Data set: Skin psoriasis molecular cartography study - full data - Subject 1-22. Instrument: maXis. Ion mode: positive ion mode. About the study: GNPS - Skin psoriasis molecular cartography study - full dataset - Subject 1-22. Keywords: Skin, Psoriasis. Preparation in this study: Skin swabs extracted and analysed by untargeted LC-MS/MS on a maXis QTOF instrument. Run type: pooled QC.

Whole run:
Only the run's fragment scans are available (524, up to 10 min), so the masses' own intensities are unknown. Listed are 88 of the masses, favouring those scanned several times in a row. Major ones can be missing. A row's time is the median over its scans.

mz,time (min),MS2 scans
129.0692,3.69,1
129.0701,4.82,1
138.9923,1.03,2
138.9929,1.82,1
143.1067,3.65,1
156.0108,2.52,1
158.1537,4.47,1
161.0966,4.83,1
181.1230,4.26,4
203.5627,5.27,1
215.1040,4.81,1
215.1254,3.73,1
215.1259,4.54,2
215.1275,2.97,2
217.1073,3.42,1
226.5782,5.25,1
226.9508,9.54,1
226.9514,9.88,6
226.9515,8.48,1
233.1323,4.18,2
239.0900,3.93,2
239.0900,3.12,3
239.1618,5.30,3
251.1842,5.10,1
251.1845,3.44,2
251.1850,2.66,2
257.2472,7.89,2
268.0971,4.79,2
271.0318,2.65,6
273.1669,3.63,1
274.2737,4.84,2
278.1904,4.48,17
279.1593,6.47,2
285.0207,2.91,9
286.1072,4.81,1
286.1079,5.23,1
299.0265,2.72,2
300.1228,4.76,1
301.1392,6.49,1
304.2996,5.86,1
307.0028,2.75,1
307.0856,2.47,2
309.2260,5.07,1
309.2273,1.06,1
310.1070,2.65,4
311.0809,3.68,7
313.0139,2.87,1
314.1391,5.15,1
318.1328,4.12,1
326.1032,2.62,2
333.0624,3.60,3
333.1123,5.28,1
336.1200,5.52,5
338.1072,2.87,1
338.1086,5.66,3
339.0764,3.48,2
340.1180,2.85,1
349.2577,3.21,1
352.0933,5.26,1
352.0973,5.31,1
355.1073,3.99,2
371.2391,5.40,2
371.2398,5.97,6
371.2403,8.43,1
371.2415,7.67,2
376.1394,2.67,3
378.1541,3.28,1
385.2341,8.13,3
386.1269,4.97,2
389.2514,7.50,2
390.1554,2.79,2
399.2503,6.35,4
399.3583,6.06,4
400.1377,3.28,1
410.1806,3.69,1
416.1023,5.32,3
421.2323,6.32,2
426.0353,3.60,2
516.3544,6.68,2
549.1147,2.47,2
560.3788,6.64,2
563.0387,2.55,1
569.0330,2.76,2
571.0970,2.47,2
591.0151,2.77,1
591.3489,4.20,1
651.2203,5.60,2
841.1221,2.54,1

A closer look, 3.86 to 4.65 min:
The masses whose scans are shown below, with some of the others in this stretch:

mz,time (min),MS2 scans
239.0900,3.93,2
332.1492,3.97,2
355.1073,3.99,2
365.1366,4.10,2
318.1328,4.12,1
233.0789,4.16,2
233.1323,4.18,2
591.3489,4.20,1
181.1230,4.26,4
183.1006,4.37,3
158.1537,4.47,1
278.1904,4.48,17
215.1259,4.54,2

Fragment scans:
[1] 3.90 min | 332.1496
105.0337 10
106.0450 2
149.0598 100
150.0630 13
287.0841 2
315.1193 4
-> Ion formula probably C18H22NO5+. This scan alone may not settle the call.
Peak formulas, by exact mass:
  105.0337: C7H5O+
  149.0598: C9H9O2+

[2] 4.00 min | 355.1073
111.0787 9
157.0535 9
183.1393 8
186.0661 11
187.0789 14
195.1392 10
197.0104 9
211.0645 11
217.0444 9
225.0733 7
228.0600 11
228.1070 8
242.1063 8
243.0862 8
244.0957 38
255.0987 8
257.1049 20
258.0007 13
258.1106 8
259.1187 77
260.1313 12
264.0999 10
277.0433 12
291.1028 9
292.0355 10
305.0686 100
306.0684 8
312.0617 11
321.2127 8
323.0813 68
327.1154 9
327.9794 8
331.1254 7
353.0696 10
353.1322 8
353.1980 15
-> Tentative formulas, best first: C14H19N4O5S+ 0.11. Neutral losses: CH4O to 323.0813.

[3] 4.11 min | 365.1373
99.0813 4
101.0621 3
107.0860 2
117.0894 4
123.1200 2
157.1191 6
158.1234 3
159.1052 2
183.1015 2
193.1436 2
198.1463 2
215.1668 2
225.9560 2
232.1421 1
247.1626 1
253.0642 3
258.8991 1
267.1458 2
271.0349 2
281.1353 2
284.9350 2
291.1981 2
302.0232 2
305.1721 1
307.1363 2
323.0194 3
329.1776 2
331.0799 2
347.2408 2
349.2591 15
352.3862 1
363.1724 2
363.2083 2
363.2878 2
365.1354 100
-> Low-mass fragments fit 107.0860 C8H11+, 99.0813 C6H11O+.

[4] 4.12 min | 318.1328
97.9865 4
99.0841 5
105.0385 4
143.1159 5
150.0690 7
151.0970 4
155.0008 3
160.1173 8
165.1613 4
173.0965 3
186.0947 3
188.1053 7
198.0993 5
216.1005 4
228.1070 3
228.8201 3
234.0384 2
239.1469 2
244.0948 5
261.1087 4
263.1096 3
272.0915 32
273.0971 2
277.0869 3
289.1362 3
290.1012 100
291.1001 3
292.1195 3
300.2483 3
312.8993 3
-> Likely formula C17H19NO5 ([M+H]+, ion C17H20NO5+). This scan alone may not settle the call.
Peak formulas, by exact mass:
  216.1005: C13H14NO2+
  244.0948: C14H14NO3+ loss of C3H6O2
  272.0915: C15H14NO4+ loss of C2H6O
  290.1012: C15H16NO5+ loss of C2H4

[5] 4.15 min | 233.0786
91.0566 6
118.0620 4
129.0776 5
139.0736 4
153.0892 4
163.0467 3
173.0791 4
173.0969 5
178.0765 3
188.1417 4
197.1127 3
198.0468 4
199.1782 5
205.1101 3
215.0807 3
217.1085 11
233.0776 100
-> Ion formula probably C11H14NaO4+. This ion alone may not settle the call.

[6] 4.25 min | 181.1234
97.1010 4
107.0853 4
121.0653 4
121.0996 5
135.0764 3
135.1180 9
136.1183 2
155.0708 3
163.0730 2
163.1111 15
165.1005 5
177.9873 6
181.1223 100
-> Likely formula C11H16O2 ([M+H]+, ion C11H17O2+).
Chance of each structure for C11H16O2 [M+H]+:
  Dihydroactinidiolide, CC1(C)CCCC2(C)OC(=O)C=C12: 39%
  3a,7a-dimethyl-3,5,6,7-tetrahydro-2H-indene-1,4-dione, CC12CCCC(=O)C1(C)CCC2=O: 4%
  5-(cyclohepten-1-yl)oxolan-2-one, O=C1CCC(C2=CCCCCC2)O1: 4%
  other: 53%
Peak formulas, by exact mass:
  97.1010: C7H13+ loss of C4H4O2
  107.0853: C8H11+ loss of C3H6O2
  121.0653: C8H9O+ loss of C3H8O
  135.1180: C10H15+ loss of CH2O2
  163.1111: C11H15O+ loss of H2O
  181.1223: C11H17O2+ (precursor)

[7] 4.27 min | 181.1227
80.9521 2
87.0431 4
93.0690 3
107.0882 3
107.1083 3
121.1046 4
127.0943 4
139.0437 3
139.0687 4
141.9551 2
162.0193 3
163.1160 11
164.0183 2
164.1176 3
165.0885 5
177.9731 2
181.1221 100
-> Likely formula C11H16O2 ([M+H]+, ion C11H17O2+).

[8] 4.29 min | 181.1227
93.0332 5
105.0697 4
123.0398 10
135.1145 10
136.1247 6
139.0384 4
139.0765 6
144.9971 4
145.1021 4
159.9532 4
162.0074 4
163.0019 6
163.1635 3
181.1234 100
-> Ion formula probably C11H17O2+.

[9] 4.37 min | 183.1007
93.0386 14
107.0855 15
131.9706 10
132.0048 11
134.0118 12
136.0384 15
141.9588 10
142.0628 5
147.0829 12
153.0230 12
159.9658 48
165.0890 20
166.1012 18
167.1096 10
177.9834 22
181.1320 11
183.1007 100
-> Ion formula probably C10H15O3+. This scan alone may not settle the call.

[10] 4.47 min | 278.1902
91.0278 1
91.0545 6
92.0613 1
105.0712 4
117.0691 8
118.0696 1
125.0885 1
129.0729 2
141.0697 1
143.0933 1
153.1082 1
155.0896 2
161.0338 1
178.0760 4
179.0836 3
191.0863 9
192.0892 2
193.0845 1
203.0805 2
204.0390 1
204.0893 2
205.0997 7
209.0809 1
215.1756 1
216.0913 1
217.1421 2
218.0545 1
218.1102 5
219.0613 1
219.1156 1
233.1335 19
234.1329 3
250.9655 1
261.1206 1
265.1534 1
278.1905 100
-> The ion is C20H24N+. This scan alone may not settle the call.
Peak formulas, by exact mass:
  91.0545: C7H7+
  117.0691: C9H9+
  141.0697: C11H9+
  191.0863: C15H11+ loss of C5H13N
  205.0997: C16H13+ loss of C4H11N
  218.1102: C17H14+•
  233.1335: C18H17+ loss of C2H7N
  278.1905: C20H24N+ (precursor)

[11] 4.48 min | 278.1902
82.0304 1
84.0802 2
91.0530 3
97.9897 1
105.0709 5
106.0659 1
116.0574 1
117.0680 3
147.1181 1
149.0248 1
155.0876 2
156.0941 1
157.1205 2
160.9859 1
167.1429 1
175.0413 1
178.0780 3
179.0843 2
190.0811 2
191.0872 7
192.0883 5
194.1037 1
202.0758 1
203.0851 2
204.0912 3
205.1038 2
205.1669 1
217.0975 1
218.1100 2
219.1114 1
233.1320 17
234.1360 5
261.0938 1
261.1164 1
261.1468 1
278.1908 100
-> The ion is C20H24N+. This scan alone may not settle the call.
Peak formulas, by exact mass:
  84.0802: C5H10N+
  91.0530: C7H7+
  105.0709: C8H9+
  106.0659: C7H8N+
  178.0780: C14H10+•
  179.0843: C14H11+ loss of C6H13N
  218.1100: C17H14+•
  233.1320: C18H17+ loss of C2H7N
  278.1908: C20H24N+ (precursor)

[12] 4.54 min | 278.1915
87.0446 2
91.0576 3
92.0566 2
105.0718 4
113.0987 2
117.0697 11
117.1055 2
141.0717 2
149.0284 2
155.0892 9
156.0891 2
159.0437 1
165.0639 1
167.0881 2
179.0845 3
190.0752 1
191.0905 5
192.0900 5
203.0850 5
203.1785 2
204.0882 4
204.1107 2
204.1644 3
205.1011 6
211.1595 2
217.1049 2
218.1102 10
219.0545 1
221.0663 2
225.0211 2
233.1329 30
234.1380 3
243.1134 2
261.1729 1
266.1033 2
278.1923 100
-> The ion is C20H24N+. This scan alone may not settle the call.
Peak formulas, by exact mass:
  117.0697: C9H9+
  179.0845: C14H11+ loss of C6H13N
  205.1011: C16H13+ loss of C4H11N
  218.1102: C17H14+•
  233.1329: C18H17+ loss of C2H7N
  278.1923: C20H24N+ (precursor)

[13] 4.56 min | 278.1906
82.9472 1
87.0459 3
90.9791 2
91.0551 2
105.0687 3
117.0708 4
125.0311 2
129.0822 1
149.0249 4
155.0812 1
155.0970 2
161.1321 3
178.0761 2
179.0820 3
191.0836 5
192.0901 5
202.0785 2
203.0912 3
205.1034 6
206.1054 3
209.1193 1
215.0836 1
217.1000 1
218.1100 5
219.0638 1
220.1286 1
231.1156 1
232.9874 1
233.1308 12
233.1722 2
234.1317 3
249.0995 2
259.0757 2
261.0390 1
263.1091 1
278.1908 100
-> The ion is C20H24N+.

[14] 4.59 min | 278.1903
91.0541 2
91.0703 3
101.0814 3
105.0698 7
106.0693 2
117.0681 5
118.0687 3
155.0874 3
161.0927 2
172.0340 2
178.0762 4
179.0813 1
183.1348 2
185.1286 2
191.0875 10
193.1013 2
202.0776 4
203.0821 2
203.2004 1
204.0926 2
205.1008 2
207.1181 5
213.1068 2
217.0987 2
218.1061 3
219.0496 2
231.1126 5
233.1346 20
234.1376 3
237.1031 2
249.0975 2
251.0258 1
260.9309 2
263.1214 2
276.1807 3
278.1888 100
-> The ion is C20H24N+. This scan alone may not settle the call.

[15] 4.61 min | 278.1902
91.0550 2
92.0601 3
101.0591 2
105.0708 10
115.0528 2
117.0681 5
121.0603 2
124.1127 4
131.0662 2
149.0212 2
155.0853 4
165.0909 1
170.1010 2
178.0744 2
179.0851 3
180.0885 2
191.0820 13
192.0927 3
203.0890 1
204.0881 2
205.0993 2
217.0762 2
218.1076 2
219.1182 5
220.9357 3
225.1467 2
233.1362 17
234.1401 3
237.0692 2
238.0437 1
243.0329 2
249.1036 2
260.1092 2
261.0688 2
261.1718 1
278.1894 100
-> The ion is C20H24N+.

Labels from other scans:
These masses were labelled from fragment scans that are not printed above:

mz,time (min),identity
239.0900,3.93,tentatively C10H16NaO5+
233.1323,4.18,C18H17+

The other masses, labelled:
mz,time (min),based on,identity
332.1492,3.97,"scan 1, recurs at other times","tentatively C18H22NO5+ (perhaps background, or a peak's tail)"
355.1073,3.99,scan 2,unlabelled
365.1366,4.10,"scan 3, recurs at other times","unlabelled (perhaps background, or a peak's tail)"
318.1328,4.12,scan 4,probably C17H19NO5 [M+H]+
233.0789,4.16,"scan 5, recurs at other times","tentatively C11H14NaO4+ (perhaps background, or a peak's tail)"
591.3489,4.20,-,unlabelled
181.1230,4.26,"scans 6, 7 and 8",probably C11H16O2 [M+H]+
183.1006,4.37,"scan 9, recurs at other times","tentatively C10H15O3+ (perhaps background, or a peak's tail)"
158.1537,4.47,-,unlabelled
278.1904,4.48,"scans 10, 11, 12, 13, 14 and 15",probably C20H24N+
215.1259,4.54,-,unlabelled